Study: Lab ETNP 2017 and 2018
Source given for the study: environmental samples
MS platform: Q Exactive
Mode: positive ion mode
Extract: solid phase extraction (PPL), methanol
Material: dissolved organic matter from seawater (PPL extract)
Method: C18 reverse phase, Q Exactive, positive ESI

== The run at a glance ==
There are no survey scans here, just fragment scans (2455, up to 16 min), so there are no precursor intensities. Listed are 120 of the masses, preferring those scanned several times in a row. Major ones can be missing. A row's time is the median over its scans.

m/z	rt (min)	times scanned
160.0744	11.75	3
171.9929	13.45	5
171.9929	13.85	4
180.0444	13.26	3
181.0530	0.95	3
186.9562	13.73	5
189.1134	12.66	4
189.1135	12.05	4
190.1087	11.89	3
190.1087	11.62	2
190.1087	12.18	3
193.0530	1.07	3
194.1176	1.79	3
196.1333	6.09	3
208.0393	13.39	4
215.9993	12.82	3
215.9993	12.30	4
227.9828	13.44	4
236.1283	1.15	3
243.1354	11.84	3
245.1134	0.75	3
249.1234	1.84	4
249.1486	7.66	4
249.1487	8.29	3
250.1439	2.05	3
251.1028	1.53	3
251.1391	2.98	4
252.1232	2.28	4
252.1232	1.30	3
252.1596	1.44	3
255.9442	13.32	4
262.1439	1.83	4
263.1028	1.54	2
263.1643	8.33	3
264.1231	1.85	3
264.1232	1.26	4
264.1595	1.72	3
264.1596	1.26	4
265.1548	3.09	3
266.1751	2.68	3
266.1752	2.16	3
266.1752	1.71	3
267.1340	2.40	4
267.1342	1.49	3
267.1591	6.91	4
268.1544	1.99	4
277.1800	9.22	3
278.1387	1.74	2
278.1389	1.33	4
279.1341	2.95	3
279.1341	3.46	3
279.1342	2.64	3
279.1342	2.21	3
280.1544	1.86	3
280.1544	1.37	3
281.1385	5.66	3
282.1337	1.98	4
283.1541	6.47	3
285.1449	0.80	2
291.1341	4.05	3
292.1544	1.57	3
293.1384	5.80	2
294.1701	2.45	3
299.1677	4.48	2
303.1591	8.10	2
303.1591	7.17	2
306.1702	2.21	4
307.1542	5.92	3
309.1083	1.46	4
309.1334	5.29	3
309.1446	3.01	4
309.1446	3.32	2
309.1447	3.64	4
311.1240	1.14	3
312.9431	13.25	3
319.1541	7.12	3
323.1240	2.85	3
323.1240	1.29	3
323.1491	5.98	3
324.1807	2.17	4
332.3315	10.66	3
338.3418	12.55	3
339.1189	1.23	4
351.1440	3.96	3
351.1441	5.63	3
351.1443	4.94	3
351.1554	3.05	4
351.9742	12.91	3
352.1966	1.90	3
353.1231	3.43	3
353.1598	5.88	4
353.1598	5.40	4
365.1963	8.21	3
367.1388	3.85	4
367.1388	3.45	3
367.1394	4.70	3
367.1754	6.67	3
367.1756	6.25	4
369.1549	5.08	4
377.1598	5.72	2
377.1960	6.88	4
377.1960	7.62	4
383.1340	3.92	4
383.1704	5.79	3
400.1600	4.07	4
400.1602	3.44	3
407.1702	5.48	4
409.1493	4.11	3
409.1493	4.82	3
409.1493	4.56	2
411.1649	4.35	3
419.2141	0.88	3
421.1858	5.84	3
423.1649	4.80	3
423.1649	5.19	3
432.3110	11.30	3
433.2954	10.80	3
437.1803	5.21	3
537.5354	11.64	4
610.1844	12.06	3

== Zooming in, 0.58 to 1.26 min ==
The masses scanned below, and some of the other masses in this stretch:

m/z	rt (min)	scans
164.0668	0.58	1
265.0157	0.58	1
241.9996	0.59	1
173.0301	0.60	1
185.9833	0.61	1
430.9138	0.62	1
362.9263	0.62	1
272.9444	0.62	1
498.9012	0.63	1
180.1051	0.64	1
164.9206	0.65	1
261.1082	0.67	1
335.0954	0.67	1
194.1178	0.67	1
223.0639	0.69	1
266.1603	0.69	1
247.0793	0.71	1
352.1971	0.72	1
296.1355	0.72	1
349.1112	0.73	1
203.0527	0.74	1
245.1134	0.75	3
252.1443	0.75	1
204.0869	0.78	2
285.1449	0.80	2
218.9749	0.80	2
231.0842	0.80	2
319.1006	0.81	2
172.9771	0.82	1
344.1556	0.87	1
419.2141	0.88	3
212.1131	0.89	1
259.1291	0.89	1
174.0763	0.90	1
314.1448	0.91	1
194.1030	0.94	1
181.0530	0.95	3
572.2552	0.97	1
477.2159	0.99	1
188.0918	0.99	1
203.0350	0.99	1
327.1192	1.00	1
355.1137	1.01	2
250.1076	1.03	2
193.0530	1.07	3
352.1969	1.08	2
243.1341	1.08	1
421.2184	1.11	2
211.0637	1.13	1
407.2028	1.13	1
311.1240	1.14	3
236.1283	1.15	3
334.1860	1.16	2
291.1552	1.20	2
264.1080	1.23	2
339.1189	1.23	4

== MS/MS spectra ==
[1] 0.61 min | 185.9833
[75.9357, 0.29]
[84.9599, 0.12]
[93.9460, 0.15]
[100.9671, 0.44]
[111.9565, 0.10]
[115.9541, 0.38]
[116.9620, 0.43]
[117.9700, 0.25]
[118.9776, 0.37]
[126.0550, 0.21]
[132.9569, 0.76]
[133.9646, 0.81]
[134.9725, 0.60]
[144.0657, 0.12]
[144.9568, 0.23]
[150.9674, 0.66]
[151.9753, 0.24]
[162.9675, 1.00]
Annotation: Reads as inorganic or metal-containing ion. Estimated probability 0.80.

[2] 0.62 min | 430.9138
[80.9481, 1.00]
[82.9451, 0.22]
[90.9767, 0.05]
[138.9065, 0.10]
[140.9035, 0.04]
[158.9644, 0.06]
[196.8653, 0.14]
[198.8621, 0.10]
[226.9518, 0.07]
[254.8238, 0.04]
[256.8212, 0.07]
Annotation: Reads as salt cluster ion. Estimated probability 0.80.

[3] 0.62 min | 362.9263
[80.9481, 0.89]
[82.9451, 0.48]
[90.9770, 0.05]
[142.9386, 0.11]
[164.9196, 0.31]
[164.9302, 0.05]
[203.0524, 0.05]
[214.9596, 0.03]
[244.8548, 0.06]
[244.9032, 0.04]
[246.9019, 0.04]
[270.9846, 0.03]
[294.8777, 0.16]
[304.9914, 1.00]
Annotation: Reads as salt cluster ion. Estimated probability 0.80.

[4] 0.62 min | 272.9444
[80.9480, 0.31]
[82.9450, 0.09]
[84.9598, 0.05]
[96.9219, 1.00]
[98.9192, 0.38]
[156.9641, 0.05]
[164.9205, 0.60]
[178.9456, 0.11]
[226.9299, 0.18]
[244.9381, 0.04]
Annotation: Reads as inorganic or metal-containing ion. Estimated probability 0.80.

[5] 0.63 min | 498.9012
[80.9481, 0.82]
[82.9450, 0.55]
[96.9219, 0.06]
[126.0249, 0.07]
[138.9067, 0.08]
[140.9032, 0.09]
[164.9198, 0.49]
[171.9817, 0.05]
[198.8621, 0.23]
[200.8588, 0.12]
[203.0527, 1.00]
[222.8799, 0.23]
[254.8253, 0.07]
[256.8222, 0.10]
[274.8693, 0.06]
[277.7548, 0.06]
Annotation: Reads as salt cluster ion. Estimated probability 0.80.

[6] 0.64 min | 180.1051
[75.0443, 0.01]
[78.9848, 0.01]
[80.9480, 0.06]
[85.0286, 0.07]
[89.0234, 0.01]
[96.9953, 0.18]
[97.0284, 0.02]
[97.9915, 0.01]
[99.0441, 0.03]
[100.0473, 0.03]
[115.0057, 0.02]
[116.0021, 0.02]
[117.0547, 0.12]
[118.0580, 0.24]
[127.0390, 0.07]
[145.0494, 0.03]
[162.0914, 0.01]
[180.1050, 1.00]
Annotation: By mass alone: 75.0443 C3H7O2+. No formula scored well. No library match.

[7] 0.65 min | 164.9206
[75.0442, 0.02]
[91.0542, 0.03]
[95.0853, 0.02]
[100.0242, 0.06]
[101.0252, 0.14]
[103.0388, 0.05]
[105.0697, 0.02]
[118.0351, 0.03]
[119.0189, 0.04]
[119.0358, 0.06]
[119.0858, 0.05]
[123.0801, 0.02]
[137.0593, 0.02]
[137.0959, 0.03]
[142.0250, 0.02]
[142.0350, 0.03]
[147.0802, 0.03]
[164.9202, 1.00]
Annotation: No formula scored well. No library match.

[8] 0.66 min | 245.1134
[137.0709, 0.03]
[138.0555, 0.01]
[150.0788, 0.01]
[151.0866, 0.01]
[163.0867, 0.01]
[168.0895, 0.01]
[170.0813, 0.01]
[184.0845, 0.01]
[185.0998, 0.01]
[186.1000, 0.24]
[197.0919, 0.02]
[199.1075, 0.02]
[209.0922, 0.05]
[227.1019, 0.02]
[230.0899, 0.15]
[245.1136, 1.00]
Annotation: Likely Palythine, COC1=C(NCC(=O)O)CC(O)(CO)CC1=N (C10H16N2O5, [M+H]+). Estimated probability 0.79.
Assigned peaks:
- 137.0709 C7H9N2O+ (loss of C3H8O4)
- 151.0866 C8H11N2O+ (loss of C2H6O4)
- 197.0919 C9H13N2O3+ (loss of CH4O2)
- 199.1075 C9H15N2O3+ (loss of CH2O2)
- 209.0922 C10H13N2O3+ (loss of 2 H2O)
- 227.1019 C10H15N2O4+ (loss of H2O)
- 230.0899 C9H14N2O5+•
- 245.1136 C10H17N2O5+ (precursor)
Structure candidates for C10H16N2O5 [M+H]+, most likely first:
- 0.79 Palythine, COC1=C(NCC(=O)O)CC(O)(CO)CC1=N
- 0.21 none of these

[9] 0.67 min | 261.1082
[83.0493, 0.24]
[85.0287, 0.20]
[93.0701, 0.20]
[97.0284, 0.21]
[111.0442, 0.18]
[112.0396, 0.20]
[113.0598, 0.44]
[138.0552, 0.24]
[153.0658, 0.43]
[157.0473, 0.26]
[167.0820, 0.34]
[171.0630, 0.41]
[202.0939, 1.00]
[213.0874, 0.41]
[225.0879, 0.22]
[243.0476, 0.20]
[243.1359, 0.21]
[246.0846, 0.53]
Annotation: Neutral losses: 2 H2O to 225.0879. By mass alone: 167.0820 C8H11N2O2+, 153.0658 C7H9N2O2+, 138.0552 C7H8NO2+, 113.0598 C6H9O2+, 112.0396 C5H6NO2+, 111.0442 C6H7O2+, 97.0284 C5H5O2+, 93.0701 C7H9+, 85.0287 C4H5O2+, 83.0493 C5H7O+. No formula scored well. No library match.

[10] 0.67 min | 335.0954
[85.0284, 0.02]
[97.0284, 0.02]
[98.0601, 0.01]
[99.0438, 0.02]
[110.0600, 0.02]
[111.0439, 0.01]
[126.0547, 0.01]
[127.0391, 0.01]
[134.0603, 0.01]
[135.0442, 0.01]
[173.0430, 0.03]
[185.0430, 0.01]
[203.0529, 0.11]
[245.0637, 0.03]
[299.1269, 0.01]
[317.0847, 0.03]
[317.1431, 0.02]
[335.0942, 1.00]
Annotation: Ion formula probably C11H20NaO10+. Estimated probability 0.69.
Assigned peaks:
- 85.0284 C4H5O2+
- 97.0284 C5H5O2+
- 99.0438 C5H7O2+
- 111.0439 C6H7O2+
- 127.0391 C6H7O3+
- 135.0442 C8H7O2+
- 173.0430 C5H10NaO5+ (loss of C6H10O5)
- 185.0430 C6H10NaO5+ (loss of C5H10O5)
- 203.0529 C6H12NaO6+ (loss of C5H8O4)
- 245.0637 C8H14NaO7+ (loss of C3H6O3)
- 317.0847 C11H18NaO9+ (loss of H2O)
- 335.0942 C11H20NaO10+ (precursor)

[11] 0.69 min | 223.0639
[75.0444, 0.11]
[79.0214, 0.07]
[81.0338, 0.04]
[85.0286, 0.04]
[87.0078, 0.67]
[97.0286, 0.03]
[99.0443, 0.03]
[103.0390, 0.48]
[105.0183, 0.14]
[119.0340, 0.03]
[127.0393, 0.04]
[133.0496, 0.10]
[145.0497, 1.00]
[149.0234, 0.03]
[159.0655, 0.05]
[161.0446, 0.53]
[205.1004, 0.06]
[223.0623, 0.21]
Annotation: By mass alone: 161.0446 C6H9O5+, 145.0497 C6H9O4+, 133.0496 C5H9O4+, 105.0183 C3H5O4+, 103.0390 C4H7O3+, 87.0078 C3H3O3+, 75.0444 C3H7O2+. No formula scored well. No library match.

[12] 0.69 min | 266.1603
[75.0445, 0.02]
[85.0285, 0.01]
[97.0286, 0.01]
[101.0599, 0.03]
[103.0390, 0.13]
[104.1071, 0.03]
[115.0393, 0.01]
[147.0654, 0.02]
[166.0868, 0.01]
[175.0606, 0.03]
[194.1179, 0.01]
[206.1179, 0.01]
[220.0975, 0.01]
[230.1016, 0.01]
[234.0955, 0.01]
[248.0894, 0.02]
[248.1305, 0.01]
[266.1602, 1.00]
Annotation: Ion formula probably C11H24NO6+. Another ion of the same compound would help confirm this. Estimated probability 0.71.
Assigned peaks:
- 75.0445 C3H7O2+ (loss of C8H17NO4)
- 85.0285 C4H5O2+
- 97.0286 C5H5O2+
- 101.0599 C5H9O2+ (loss of C6H15NO4)
- 103.0390 C4H7O3+ (loss of C7H17NO3)
- 104.1071 C5H14NO+ (loss of C6H10O5)
- 115.0393 C5H7O3+
- 147.0654 C6H11O4+ (loss of C5H13NO2)
- 194.1179 C11H16NO2+
- 266.1602 C11H24NO6+ (precursor)

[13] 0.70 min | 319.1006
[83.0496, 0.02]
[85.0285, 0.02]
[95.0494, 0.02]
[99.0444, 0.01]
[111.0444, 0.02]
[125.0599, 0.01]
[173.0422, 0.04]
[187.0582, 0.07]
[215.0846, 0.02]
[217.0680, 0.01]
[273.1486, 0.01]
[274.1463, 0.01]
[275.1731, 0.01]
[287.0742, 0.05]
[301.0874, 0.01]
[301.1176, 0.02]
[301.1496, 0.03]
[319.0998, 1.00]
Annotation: Neutral losses: CH4O to 287.0742, C5H8O4 to 187.0582, C6H10O4 to 173.0422. By mass alone: 125.0599 C7H9O2+, 111.0444 C6H7O2+, 99.0444 C5H7O2+, 95.0494 C6H7O+, 85.0285 C4H5O2+, 83.0496 C5H7O+. No formula scored well. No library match.

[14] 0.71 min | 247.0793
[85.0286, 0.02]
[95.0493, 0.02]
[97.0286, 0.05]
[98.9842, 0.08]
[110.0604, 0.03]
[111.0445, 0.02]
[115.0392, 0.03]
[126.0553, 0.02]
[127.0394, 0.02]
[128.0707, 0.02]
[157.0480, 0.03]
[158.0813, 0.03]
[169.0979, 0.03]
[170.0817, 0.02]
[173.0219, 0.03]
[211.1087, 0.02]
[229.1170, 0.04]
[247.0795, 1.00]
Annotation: By mass alone: 170.0817 C8H12NO3+, 128.0707 C6H10NO2+, 126.0553 C6H8NO2+, 111.0445 C6H7O2+, 110.0604 C6H8NO+, 97.0286 C5H5O2+, 95.0493 C6H7O+, 85.0286 C4H5O2+. No formula scored well. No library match.

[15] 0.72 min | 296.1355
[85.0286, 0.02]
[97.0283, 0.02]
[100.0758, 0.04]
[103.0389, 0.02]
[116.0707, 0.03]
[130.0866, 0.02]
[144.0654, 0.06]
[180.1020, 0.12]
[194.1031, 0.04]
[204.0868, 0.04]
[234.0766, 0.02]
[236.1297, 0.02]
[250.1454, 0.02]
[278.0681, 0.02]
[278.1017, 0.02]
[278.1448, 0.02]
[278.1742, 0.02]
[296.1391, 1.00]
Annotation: By mass alone: 144.0654 C6H10NO3+, 130.0866 C6H12NO2+, 116.0707 C5H10NO2+, 103.0389 C4H7O3+, 100.0758 C5H10NO+, 97.0283 C5H5O2+, 85.0286 C4H5O2+. No formula scored well. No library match.

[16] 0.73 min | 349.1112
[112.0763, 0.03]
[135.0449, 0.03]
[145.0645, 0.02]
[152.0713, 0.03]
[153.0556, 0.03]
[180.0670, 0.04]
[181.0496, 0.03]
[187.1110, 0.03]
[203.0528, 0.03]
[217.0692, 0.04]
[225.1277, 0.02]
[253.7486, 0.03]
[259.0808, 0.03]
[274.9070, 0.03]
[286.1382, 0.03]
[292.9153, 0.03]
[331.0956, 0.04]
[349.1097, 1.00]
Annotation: Ion formula probably C12H22NaO10+. Another ion of the same compound would help confirm this.

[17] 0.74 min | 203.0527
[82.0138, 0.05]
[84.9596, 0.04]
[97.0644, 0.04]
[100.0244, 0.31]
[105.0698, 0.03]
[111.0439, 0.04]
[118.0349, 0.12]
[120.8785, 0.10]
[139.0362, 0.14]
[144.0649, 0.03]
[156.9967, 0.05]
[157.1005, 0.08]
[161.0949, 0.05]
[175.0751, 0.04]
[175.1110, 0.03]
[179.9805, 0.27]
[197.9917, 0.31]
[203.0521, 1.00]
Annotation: Ion formula probably C6H12NaO6+. This scan alone may not settle the call.

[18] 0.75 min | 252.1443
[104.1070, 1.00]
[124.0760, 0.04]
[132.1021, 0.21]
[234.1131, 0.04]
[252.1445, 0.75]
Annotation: Likely formula C10H22NO6 ([M]+, ion C10H22NO6+). Estimated probability 0.78.
Assigned peaks:
- 104.1070 C5H14NO+ (loss of C5H8O5)
- 132.1021 C6H14NO2+ (loss of C4H8O4)
- 252.1445 C10H22NO6+ (precursor)
Structure candidates for C10H22NO6 [M]+, most likely first:
- 0.20 C[N+](C)(C)CCOC(=O)C(O)C(O)C(O)CO (in silico)
- 0.80 none of these

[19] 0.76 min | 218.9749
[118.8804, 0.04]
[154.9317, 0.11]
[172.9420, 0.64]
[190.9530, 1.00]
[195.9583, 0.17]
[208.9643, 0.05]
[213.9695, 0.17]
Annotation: Reads as inorganic or metal-containing ion. Estimated probability 0.80.

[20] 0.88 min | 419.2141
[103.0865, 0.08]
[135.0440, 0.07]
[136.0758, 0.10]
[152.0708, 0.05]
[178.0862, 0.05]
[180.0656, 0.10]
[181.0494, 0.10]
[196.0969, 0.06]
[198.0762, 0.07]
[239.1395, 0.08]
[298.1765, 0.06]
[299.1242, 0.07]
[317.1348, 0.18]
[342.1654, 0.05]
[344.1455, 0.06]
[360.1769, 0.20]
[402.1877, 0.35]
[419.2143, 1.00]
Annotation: Likely calcium adduct ion: CaC14H36N4O6Na+. Estimated probability 0.56.

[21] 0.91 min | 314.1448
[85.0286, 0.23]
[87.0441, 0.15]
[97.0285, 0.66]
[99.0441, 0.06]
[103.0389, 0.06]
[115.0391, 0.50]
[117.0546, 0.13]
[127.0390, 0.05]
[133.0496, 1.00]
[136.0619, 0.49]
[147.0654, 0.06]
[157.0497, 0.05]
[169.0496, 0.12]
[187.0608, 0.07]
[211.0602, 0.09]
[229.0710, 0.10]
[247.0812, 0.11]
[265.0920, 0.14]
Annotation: Likely formula C11H20O9 ([M+NH4]+, ion C11H24NO9+). Estimated probability 0.98.
Assigned peaks:
- 85.0286 C4H5O2+
- 87.0441 C4H7O2+
- 97.0285 C5H5O2+
- 99.0441 C5H7O2+
- 103.0389 C4H7O3+
- 115.0391 C5H7O3+
- 117.0546 C5H9O3+ (loss of C6H15NO6)
- 127.0390 C6H7O3+
- 133.0496 C5H9O4+ (loss of C6H15NO5)
- 147.0654 C6H11O4+ (loss of C5H13NO5)
- 157.0497 C7H9O4+
- 169.0496 C8H9O4+
- 187.0608 C8H11O5+
- 211.0602 C10H11O5+
- 229.0710 C10H13O6+
- 247.0812 C10H15O7+
- 265.0920 C10H17O8+

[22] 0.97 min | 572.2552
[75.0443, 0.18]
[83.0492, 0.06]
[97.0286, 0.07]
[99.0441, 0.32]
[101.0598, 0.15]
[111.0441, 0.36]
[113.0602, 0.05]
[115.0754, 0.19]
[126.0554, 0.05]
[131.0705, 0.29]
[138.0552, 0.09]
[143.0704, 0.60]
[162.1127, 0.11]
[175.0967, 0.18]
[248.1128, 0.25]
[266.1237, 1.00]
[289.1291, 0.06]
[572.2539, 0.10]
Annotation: Ion formula probably C23H42NO15+. Estimated probability 0.67.
Assigned peaks:
- 75.0443 C3H7O2+
- 83.0492 C5H7O+
- 97.0286 C5H5O2+
- 99.0441 C5H7O2+
- 101.0598 C5H9O2+
- 111.0441 C6H7O2+
- 113.0602 C6H9O2+
- 115.0754 C6H11O2+
- 126.0554 C6H8NO2+
- 131.0705 C6H11O3+
- 138.0552 C7H8NO2+
- 143.0704 C7H11O3+
- 162.1127 C7H16NO3+
- 175.0967 C8H15O4+
- 248.1128 C10H18NO6+
- 266.1237 C10H20NO7+
- 289.1291 C13H21O7+
- 572.2539 C23H42NO15+ (precursor)

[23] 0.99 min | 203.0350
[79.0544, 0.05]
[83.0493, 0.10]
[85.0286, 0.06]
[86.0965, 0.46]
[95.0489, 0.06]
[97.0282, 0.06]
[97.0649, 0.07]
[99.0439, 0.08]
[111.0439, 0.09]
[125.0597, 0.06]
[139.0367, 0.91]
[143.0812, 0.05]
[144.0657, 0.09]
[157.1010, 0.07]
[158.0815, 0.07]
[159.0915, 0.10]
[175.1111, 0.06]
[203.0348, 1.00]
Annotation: By mass alone: 125.0597 C7H9O2+, 97.0282 C5H5O2+. No formula scored well. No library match.

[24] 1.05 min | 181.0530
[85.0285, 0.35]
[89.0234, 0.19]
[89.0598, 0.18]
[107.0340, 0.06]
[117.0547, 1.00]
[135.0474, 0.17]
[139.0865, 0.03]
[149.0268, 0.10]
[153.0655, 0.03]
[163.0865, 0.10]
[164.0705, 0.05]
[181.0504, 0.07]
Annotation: Ion formula C6H13O4S+; adduct and structure open. Estimated probability 0.97.
Assigned peaks:
- 85.0285 C4H5O2+
- 89.0234 C3H5O3+ (loss of C3H8OS)
- 89.0598 C4H9O2+ (loss of C2H4O2S)
- 107.0340 C3H7O4+ (loss of C3H6S)
- 117.0547 C5H9O3+ (loss of CH4OS)
- 135.0474 C5H11O2S+ (loss of CH2O2)
- 149.0268 C5H9O3S+ (loss of CH4O)

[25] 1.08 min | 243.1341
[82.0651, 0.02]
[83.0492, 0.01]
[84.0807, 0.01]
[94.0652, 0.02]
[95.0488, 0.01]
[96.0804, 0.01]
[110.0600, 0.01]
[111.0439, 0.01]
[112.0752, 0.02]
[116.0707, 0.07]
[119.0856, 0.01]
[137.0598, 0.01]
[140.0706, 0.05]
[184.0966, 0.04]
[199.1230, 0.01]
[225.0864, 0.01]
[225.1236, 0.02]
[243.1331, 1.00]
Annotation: Ion formula C11H19N2O4+; adduct and structure open. Estimated probability 0.97.
Assigned peaks:
- 82.0651 C5H8N+ (loss of C6H11NO4)
- 83.0492 C5H7O+ (loss of C6H12N2O3)
- 84.0807 C5H10N+ (loss of C6H9NO4)
- 94.0652 C6H8N+ (loss of C5H11NO4)
- 95.0488 C6H7O+ (loss of C5H12N2O3)
- 96.0804 C6H10N+ (loss of C5H9NO4)
- 110.0600 C6H8NO+ (loss of C5H11NO3)
- 111.0439 C6H7O2+ (loss of C5H12N2O2)
- 112.0752 C6H10NO+ (loss of C5H9NO3)
- 116.0707 C5H10NO2+ (loss of C6H9NO2)
- 119.0856 C9H11+ (loss of C2H8N2O4)
- 137.0598 C8H9O2+ (loss of C3H10N2O2)
- 140.0706 C7H10NO2+ (loss of C4H9NO2)
- 184.0966 C9H14NO3+ (loss of C2H5NO)
- 225.1236 C11H17N2O3+ (loss of H2O)
- 243.1331 C11H19N2O4+ (precursor)

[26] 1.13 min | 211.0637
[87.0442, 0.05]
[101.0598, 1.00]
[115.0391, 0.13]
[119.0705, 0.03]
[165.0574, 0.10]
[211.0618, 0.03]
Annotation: Ion formula C7H15O5S+; adduct and structure open. Another ion of the same compound would help confirm this. Estimated probability 0.96.
Assigned peaks:
- 87.0442 C4H7O2+ (loss of C3H8O3S)
- 101.0598 C5H9O2+ (loss of C2H6O3S)
- 115.0391 C5H7O3+
- 165.0574 C6H13O3S+ (loss of CH2O2)
- 211.0618 C7H15O5S+ (precursor)

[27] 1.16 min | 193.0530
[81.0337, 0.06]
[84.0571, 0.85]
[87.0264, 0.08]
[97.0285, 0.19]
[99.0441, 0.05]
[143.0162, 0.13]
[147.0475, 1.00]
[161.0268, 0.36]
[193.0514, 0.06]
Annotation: Likely formula C7H12O4S ([M+H]+, ion C7H13O4S+). Estimated probability 0.94.
Assigned peaks:
- 81.0337 C5H5O+
- 87.0264 C4H7S+ (loss of C3H6O4)
- 97.0285 C5H5O2+
- 99.0441 C5H7O2+ (loss of C2H6O2S)
- 143.0162 C6H7O2S+
- 147.0475 C6H11O2S+ (loss of CH2O2)
- 161.0268 C6H9O3S+ (loss of CH4O)
- 193.0514 C7H13O4S+ (precursor)

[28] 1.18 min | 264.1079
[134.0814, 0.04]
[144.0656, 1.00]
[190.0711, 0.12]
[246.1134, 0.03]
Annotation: Likely formula C10H17NO7 ([M+H]+, ion C10H18NO7+). Estimated probability 0.78.
Assigned peaks:
- 144.0656 C6H10NO3+ (loss of C4H8O4)
- 190.0711 C7H12NO5+ (loss of C3H6O2)
Structure candidates for C10H17NO7 [M+H]+, most likely first:
- 0.10 CC(O)C(NC(CCCC(=O)O)C(=O)O)C(=O)O
- 0.08 2-acetamido-5-(2,3-dihydroxypropoxy)-5-oxopentanoic acid, CC(=O)NC(CCC(=O)OCC(O)CO)C(=O)O
- 0.82 none of these

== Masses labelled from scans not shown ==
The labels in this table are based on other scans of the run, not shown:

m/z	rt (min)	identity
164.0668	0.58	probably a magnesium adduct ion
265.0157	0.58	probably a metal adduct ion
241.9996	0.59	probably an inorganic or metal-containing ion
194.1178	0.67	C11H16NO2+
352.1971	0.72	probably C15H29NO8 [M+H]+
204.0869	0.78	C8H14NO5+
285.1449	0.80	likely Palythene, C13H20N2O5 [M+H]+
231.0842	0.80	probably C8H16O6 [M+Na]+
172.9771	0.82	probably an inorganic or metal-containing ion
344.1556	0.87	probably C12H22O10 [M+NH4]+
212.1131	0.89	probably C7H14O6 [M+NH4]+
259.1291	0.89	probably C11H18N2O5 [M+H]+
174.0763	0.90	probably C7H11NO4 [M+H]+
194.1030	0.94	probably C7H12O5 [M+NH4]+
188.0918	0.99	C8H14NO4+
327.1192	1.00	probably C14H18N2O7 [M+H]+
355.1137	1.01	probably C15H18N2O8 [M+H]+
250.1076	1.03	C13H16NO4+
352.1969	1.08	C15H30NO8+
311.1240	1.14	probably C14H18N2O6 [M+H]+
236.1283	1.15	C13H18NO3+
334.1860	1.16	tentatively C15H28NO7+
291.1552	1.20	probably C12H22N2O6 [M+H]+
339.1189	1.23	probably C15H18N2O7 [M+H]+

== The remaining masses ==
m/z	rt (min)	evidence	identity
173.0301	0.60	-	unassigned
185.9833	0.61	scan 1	probably an inorganic or metal-containing ion
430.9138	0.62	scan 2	probably a salt cluster ion
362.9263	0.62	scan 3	probably a salt cluster ion
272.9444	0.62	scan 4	probably an inorganic or metal-containing ion
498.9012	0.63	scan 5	probably a salt cluster ion
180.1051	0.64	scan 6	unassigned
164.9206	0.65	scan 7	unassigned
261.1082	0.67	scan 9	unassigned
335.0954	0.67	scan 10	tentatively C11H20NaO10+
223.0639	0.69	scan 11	unassigned
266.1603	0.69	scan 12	tentatively C11H24NO6+
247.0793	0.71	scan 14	unassigned
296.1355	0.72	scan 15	unassigned
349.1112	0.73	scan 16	tentatively C12H22NaO10+
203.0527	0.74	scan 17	tentatively C6H12NaO6+
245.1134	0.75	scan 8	likely Palythine, C10H16N2O5 [M+H]+
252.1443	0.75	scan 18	probably C10H22NO6 [M]+
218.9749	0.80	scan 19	probably an inorganic or metal-containing ion
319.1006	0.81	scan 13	unassigned
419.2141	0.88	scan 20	probably a calcium adduct ion
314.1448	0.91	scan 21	probably C11H20O9 [M+NH4]+
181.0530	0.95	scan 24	C6H13O4S+
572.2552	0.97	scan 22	tentatively C23H42NO15+
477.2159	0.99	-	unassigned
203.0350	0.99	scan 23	unassigned
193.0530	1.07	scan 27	probably C7H12O4S [M+H]+
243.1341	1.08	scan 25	C11H19N2O4+
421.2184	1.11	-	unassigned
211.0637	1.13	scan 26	probably C7H15O5S+
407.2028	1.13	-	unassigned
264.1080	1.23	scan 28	probably C10H17NO7 [M+H]+